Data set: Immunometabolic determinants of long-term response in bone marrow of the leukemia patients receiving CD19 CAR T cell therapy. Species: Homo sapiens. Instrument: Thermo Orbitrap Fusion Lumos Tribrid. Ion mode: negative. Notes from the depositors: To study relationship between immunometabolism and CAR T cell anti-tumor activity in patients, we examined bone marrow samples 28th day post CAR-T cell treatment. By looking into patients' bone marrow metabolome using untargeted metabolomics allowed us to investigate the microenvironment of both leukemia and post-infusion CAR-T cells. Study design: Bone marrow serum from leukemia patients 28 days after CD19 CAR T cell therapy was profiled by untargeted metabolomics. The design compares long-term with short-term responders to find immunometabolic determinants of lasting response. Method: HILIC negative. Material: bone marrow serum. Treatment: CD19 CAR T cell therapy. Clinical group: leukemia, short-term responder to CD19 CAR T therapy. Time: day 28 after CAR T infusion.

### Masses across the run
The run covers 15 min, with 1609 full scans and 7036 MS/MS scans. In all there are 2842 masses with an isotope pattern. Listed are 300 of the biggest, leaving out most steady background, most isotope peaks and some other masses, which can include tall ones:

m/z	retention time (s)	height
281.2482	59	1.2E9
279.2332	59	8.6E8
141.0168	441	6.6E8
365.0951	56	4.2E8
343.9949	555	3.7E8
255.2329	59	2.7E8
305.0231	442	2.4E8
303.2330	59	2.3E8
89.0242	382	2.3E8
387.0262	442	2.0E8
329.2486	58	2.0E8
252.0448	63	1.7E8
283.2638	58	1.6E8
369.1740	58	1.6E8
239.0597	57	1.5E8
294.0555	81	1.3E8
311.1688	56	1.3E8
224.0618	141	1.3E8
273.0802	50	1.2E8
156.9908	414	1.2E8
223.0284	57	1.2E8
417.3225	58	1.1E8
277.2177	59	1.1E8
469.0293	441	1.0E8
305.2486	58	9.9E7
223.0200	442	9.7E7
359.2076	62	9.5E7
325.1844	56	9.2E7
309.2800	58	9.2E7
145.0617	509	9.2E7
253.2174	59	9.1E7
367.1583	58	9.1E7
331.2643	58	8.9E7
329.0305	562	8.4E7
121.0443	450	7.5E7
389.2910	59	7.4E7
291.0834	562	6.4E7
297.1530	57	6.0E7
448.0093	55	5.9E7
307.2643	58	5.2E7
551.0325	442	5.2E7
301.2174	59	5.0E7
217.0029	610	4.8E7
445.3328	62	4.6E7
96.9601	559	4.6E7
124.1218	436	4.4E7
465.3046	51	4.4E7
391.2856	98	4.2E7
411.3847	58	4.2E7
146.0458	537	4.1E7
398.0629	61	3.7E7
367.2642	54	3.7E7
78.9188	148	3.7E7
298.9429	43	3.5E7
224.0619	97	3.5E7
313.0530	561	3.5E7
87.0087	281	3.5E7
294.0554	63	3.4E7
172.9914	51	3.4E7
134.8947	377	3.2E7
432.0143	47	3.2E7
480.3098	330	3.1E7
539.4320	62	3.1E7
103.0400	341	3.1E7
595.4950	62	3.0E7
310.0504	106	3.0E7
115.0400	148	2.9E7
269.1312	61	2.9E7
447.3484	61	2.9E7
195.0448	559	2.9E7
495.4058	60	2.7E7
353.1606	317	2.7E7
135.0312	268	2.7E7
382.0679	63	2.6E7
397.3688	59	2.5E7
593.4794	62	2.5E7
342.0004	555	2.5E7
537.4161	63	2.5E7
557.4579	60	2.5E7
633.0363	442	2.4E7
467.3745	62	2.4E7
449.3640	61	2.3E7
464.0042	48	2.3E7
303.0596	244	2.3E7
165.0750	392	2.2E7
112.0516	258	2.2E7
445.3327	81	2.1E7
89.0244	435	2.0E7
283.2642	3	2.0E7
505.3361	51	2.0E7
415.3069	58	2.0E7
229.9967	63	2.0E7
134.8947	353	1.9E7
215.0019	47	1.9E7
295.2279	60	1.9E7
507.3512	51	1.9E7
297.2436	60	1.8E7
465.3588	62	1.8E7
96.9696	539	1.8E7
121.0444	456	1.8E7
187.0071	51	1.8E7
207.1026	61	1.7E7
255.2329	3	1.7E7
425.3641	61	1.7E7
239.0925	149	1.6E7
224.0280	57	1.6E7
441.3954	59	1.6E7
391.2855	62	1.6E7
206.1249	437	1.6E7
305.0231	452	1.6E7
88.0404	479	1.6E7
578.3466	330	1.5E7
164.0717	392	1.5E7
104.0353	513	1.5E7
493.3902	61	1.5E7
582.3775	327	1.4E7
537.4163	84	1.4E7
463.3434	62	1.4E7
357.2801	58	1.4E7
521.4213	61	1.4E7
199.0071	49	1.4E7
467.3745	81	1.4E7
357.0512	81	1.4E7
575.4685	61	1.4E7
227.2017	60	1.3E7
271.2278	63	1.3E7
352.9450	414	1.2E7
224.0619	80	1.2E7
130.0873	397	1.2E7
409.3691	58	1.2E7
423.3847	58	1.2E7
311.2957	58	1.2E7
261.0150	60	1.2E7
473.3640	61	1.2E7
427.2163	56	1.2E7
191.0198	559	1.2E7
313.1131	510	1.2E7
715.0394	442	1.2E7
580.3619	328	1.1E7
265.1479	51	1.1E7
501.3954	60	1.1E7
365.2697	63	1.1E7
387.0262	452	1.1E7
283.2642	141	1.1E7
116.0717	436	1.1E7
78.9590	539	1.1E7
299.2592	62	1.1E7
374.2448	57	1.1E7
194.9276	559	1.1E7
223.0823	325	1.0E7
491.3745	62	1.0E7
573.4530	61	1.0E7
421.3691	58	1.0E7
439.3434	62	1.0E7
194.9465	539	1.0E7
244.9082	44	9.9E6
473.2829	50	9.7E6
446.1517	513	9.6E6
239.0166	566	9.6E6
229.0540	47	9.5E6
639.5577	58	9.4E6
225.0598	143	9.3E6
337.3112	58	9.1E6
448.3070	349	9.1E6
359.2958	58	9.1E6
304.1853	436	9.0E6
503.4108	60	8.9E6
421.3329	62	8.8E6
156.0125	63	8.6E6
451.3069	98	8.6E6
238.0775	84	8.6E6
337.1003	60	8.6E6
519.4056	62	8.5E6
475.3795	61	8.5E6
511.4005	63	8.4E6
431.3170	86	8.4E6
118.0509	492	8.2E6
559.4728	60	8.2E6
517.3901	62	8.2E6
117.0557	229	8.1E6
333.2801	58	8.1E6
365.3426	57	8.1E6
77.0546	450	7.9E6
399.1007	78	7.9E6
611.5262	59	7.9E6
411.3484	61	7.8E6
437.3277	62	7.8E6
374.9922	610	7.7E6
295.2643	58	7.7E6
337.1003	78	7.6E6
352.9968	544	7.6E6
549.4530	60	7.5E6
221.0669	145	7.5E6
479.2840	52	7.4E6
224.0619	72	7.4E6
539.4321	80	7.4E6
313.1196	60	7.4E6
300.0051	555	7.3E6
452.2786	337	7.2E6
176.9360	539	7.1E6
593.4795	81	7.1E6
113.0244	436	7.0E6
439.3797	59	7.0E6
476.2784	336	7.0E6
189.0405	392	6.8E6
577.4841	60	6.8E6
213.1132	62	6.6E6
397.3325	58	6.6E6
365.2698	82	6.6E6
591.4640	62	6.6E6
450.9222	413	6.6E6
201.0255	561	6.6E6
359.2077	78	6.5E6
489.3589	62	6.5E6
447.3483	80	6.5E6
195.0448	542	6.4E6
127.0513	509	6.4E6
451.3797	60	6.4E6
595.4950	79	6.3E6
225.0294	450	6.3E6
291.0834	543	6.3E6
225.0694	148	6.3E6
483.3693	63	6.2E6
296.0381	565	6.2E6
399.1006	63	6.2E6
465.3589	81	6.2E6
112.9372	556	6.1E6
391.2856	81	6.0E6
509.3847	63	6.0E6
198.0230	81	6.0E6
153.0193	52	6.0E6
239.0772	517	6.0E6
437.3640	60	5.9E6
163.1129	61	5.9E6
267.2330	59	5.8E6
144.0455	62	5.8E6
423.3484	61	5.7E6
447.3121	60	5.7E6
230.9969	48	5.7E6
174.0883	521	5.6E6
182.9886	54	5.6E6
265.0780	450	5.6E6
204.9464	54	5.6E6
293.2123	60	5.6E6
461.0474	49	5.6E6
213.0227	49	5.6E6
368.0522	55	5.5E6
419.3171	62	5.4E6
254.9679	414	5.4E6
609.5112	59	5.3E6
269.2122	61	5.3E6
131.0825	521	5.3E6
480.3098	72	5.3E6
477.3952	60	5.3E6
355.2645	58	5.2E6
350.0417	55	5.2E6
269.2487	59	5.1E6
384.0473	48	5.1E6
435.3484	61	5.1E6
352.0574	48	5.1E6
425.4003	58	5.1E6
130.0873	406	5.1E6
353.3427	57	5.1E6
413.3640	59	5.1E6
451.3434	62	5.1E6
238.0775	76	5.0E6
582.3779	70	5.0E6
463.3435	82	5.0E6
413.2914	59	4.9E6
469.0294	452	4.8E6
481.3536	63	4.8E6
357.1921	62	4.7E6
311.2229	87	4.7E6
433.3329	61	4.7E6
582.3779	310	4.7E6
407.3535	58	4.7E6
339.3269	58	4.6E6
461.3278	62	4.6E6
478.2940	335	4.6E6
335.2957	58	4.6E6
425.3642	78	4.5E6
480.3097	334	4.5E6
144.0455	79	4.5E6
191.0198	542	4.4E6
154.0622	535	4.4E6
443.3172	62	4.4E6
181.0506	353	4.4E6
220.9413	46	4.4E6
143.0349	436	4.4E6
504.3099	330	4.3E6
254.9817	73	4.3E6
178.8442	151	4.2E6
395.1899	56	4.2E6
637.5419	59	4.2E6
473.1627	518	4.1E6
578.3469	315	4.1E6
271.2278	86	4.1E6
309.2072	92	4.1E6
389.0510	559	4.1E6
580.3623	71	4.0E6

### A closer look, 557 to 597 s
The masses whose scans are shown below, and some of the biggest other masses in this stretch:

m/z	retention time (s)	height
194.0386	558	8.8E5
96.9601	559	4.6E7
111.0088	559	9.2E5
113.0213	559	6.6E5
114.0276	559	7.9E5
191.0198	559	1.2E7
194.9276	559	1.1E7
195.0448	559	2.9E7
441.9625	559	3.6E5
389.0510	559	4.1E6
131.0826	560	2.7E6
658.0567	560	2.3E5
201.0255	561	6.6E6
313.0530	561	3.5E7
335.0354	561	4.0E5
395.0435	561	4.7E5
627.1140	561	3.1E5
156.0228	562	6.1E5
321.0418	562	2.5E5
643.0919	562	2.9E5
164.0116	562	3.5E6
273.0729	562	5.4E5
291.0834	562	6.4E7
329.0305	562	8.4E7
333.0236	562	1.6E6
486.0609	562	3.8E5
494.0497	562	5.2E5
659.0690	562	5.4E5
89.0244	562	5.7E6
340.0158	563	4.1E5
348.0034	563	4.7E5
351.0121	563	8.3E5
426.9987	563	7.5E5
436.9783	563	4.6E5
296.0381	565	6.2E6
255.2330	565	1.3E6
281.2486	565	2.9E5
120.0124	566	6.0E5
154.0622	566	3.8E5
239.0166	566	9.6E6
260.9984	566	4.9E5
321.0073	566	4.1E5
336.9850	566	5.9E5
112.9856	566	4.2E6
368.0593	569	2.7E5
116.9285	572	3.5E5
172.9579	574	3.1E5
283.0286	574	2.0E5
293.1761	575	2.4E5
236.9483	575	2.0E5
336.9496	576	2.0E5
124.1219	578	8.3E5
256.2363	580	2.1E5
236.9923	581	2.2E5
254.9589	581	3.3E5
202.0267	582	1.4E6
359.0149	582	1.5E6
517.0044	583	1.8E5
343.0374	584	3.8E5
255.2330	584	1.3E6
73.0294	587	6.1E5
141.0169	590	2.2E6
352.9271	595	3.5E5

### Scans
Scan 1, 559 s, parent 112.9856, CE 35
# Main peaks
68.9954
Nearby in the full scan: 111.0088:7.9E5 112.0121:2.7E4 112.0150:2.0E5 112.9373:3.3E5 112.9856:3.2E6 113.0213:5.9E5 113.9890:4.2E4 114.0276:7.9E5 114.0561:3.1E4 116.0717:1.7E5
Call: Likely Trifluoroacetic acid, O=C(O)C(F)(F)F (C2HF3O2, [M-H]-).
Possible structures for C2HF3O2 [M-H]- (probability): Trifluoroacetic acid, O=C(O)C(F)(F)F: 81% | none of these: 19%
Peaks: 68.9954 = CF3-

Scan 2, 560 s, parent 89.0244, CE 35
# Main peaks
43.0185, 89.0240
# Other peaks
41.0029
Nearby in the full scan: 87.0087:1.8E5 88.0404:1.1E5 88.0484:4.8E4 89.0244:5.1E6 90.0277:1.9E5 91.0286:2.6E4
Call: Ion formula C3H5O3-; adduct and structure open.
Peaks: 41.0029 = C2HO- | 43.0185 = C2H3O- | 89.0240 = C3H5O3- (precursor)

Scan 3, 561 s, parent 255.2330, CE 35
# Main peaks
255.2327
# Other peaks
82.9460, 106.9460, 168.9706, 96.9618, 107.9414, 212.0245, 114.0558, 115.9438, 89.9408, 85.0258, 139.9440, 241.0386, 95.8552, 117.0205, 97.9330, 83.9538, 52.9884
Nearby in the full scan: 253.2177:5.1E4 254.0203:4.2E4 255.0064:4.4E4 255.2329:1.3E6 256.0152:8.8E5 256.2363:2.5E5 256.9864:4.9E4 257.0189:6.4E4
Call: Ion C16H31O2-, likely [M-H]- of C16H32O2; structure open.

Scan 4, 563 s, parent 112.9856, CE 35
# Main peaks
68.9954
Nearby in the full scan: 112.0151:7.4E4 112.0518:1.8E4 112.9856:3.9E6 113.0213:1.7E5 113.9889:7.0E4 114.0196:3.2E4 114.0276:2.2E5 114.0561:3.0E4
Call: Likely Trifluoroacetic acid, O=C(O)C(F)(F)F (C2HF3O2, [M-H]-). A better scan would help confirm this.
Possible structures for C2HF3O2 [M-H]- (probability): Trifluoroacetic acid, O=C(O)C(F)(F)F: 77% | none of these: 23%
Peaks: 68.9954 = CF3-

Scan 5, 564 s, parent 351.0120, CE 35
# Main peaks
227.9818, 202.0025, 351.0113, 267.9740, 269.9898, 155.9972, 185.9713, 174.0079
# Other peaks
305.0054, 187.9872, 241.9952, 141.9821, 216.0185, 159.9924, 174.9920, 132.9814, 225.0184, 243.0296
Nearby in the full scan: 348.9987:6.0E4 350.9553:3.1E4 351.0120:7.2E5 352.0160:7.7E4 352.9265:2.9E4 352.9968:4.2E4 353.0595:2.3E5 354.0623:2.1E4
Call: Losses from the precursor: CH2O2 to 305.0054.

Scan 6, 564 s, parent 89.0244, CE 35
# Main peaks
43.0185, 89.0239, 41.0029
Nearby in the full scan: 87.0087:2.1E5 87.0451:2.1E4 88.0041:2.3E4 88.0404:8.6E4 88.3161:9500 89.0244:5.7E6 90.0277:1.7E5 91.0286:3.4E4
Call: Ion formula C3H5O3-; adduct and structure open. May be an in-source fragment.
Peaks: 41.0029 = C2HO- | 43.0185 = C2H3O- | 89.0239 = C3H5O3- (precursor)

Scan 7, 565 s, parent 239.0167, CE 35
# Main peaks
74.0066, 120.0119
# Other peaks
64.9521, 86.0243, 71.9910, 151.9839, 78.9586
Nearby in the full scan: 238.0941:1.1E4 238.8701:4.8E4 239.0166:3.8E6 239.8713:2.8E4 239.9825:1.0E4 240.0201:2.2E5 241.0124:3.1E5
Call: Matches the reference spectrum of Cystine. Formula C6H12N2O4S2, ion [M-H]-, structure NC(CSSCC(N)C(=O)O)C(=O)O.
Peaks: 64.9521 = HS2- | 71.9910 = C2H2NS- | 74.0066 = C2H4NS- | 86.0243 = C3H4NO2- | 120.0119 = C3H6NO2S- | 151.9839 = C3H6NO2S2-

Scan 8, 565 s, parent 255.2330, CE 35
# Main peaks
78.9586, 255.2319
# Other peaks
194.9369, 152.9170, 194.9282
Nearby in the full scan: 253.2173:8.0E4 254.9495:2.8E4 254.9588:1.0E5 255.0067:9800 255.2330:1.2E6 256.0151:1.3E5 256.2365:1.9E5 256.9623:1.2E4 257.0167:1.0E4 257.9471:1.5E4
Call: Best ion formula, uncertain: C16H31O2-. Much of the strong signal is not assigned to this ion.

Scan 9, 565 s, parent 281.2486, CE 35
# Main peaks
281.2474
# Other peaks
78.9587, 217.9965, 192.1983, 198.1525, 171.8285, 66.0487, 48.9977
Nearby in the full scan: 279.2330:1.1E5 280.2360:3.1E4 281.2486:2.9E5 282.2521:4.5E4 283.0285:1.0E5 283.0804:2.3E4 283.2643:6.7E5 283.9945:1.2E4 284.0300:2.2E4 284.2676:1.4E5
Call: Best ion formula, uncertain: C18H33O2-.

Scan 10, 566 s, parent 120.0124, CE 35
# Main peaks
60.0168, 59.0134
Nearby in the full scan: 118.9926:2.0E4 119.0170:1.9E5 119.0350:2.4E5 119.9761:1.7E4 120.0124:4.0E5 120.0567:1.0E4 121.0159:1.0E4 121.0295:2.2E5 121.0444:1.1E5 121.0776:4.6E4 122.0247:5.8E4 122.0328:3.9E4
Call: Comes out with scan 7, which has this ion among its fragments, so it may be a piece broken off in the ion source. Going by this scan only: Ion formula C3H6NO2S-; adduct and structure open. Much of the strong signal is not assigned to this ion.

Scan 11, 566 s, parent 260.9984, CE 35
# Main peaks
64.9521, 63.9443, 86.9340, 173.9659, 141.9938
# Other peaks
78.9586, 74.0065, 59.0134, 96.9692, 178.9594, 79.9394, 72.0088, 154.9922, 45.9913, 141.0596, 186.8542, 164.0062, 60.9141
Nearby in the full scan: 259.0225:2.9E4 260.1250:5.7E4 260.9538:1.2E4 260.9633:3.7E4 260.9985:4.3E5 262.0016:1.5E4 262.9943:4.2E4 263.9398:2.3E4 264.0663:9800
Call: Comes out with scan 7, and together they fit one molecule, C6H12N2O4S2, as [M-H]- there and [M+Na-2H]- here. Likely Cystine, NC(CSSCC(N)C(=O)O)C(=O)O (C6H12N2O4S2, [M+Na-2H]-). This ion alone may not settle the call.
Peaks: 59.0134 = C2H3O2- acetate or sugar cross-ring ion | 64.9521 = HS2- | 72.0088 = C2H2NO2- | 74.0065 = C2H4NS- | 86.9340 = NaS2- | 141.9938 = C3H5NNaO2S- | 154.9922 = C5H3N2O2S- | 173.9659 = C3H5NNaO2S2-

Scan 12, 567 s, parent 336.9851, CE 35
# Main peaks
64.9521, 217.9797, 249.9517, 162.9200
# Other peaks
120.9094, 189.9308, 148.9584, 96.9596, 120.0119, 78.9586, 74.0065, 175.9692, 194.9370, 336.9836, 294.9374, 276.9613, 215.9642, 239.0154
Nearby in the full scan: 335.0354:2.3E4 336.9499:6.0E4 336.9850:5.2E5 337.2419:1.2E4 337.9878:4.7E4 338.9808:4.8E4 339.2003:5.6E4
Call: Reads as inorganic or metal-containing ion.

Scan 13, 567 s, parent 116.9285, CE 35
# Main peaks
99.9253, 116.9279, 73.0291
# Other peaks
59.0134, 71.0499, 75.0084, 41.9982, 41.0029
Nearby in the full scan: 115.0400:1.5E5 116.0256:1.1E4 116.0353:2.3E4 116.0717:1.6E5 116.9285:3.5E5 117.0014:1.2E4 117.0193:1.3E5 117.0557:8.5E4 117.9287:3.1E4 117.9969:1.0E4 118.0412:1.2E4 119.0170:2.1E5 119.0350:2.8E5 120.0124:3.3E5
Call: No confident match or formula.

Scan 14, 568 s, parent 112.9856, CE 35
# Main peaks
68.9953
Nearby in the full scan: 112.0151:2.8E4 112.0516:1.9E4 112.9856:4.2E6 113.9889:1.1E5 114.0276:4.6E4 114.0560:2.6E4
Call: Likely Trifluoroacetic acid, O=C(O)C(F)(F)F (C2HF3O2, [M-H]-). Class: Carboxylic acids and derivatives.
Possible structures for C2HF3O2 [M-H]- (probability): Trifluoroacetic acid, O=C(O)C(F)(F)F: 75% | none of these: 25%
Peaks: 68.9953 = CF3-

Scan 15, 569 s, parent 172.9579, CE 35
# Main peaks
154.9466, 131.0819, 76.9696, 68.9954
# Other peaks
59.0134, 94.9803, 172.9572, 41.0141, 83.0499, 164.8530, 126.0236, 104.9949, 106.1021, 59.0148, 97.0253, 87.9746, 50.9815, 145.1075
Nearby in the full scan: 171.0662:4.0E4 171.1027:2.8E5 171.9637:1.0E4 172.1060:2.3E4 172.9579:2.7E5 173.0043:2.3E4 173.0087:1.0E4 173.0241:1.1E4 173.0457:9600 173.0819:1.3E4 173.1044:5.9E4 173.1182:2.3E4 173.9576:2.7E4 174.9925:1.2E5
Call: Reads as inorganic or metal-containing ion.

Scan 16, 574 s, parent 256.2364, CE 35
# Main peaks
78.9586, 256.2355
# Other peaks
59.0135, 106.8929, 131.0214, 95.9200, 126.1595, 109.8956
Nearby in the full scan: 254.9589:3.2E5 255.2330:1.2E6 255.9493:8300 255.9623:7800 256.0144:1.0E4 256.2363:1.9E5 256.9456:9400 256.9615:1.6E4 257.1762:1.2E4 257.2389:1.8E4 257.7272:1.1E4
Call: Best ion formula, uncertain: C16H31O2-. What was isolated is the M+1 isotope of that ion.

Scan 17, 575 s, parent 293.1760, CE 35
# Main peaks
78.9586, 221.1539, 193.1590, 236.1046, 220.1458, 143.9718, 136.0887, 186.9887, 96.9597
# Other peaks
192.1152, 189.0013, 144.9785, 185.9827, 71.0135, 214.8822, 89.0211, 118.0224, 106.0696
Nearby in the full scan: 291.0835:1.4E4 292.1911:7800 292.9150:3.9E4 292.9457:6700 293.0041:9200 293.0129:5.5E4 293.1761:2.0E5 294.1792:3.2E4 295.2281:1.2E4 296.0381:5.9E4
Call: Ion C17H25O4-, likely [M-H]- of C17H26O4; structure open. Much of the strong signal is not assigned to this ion.

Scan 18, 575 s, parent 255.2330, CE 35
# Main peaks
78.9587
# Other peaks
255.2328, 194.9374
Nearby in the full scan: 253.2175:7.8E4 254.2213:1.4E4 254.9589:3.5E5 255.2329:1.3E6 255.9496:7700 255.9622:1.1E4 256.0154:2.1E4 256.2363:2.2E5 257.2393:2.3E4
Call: Best ion formula, uncertain: C16H31O2-. Much of the strong signal is not assigned to this ion.

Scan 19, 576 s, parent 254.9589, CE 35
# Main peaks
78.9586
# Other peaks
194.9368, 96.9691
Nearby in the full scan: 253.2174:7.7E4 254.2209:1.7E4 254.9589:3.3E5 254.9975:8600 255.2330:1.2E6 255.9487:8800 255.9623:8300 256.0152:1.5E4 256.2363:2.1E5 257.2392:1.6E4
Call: Reads as inorganic or metal-containing ion. The spectrum may be mixed.

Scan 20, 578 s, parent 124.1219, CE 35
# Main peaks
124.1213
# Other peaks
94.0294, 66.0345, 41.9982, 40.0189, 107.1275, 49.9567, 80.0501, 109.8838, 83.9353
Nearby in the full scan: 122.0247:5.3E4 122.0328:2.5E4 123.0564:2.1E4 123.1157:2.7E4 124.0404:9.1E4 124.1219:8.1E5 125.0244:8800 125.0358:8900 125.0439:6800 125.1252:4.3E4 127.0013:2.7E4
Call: No annotation.

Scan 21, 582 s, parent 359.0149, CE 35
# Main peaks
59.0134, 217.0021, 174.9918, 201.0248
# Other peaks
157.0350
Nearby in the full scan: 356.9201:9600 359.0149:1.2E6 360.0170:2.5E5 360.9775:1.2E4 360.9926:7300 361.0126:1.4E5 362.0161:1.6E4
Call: Low-mass fragments fit 59.0134 C2H3O2-.

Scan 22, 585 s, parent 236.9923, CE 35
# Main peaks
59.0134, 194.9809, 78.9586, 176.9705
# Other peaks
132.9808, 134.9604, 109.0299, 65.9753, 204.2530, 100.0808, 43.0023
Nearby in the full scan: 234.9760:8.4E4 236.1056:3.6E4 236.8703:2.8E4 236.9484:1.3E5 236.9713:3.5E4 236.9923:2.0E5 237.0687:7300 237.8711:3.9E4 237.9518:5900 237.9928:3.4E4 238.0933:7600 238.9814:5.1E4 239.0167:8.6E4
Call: Reads as inorganic or metal-containing ion. The spectrum may be mixed.

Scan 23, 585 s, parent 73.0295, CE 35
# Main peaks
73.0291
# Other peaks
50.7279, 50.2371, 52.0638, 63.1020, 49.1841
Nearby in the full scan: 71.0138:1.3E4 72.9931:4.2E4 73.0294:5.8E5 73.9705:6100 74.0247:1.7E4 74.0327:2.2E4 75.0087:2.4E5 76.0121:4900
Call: Ion formula C3H5O2-; adduct and structure open. A better scan would help confirm this.

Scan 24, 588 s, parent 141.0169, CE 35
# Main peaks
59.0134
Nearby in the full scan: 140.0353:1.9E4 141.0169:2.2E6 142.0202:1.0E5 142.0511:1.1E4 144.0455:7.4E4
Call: Ion formula C4H6NaO4-; adduct and structure open. This ion alone may not settle the call.
Peaks: 59.0134 = C2H3O2-

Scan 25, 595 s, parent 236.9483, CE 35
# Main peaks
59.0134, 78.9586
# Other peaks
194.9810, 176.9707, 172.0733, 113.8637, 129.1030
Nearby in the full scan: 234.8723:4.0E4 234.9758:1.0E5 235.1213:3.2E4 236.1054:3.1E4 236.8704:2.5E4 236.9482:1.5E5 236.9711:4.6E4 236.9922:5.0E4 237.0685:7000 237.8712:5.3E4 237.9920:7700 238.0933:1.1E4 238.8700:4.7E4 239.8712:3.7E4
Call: Reads as inorganic or metal-containing ion.

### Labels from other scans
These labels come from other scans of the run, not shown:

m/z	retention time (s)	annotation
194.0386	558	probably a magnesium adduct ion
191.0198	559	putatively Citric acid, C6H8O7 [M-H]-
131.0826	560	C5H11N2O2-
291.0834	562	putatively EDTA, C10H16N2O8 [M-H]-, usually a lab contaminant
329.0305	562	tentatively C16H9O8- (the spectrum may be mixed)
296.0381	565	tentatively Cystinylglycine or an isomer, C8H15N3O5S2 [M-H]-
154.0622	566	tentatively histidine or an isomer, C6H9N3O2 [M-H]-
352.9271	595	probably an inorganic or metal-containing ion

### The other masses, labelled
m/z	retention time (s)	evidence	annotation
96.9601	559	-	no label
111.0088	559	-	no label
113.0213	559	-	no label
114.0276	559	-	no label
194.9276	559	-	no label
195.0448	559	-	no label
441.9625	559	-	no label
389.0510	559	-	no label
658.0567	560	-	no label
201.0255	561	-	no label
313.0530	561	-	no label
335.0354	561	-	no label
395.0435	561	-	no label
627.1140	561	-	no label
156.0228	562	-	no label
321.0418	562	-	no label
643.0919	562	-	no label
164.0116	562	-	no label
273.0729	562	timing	probably [M-H-H2O]- of the molecule that gives 291.0834 (putatively EDTA), usually a lab contaminant
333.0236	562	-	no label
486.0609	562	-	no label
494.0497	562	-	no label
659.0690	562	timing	probably [2M-H]- of the molecule that gives 329.0305 (tentatively C16H10O8)
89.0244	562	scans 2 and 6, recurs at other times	C3H5O3- (perhaps background, or a peak's tail)
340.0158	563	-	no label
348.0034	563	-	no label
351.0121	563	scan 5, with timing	probably [M+Na-2H]- of the molecule that gives 329.0305 (tentatively C16H10O8)
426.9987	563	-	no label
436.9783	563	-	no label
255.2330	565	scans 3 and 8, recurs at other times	probably C16H32O2 [M-H]- (perhaps background, or a peak's tail)
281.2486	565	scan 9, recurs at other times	tentatively C18H33O2- (perhaps background, or a peak's tail)
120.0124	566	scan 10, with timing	C3H6NO2S-, probably an in-source fragment of the molecule that gives 239.0166 (putatively Cystine)
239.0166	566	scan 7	putatively Cystine, C6H12N2O4S2 [M-H]-
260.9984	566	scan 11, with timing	probably [M+Na-2H]- of the molecule that gives 239.0166 (putatively Cystine)
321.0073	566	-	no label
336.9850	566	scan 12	probably an inorganic or metal-containing ion
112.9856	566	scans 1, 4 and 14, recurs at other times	likely Trifluoroacetic acid, C2HF3O2 [M-H]-, usually a lab contaminant (perhaps background, or a peak's tail)
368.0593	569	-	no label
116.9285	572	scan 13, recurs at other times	no label (perhaps background, or a peak's tail)
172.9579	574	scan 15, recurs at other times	probably an inorganic or metal-containing ion (perhaps background, or a peak's tail)
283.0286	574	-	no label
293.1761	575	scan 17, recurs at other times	probably C17H26O4 [M-H]- (the spectrum may be mixed) (perhaps background, or a peak's tail)
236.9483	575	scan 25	probably an inorganic or metal-containing ion
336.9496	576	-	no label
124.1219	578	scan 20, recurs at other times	no label (perhaps background, or a peak's tail)
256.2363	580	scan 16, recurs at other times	perhaps an isotope peak of C16H31O2- (perhaps background, or a peak's tail)
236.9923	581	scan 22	probably an inorganic or metal-containing ion
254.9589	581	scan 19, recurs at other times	probably an inorganic or metal-containing ion (perhaps background, or a peak's tail)
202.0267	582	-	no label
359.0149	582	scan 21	no label
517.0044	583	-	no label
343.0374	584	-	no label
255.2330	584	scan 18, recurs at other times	tentatively C16H31O2- (the spectrum may be mixed) (perhaps background, or a peak's tail)
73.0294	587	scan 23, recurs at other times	probably C3H5O2- (perhaps background, or a peak's tail)
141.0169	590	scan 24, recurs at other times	probably C4H6NaO4- (perhaps background, or a peak's tail)

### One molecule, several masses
- At 562 s, 2 masses probably come from one molecule, putatively EDTA (C10H16N2O8), usually a lab contaminant: 291.0834 [M-H]- and 273.0729 [M-H-H2O]-.
- At 562 s, 3 masses probably come from one molecule, C16H10O8: 329.0305 [M-H]-, 351.0121 [M+Na-2H]- and 659.0690 [2M-H]-.
- At 566 s, 3 masses probably come from one molecule, putatively Cystine (C6H12N2O4S2): 239.0166 [M-H]-, 260.9984 [M+Na-2H]- and 120.0124 fragment.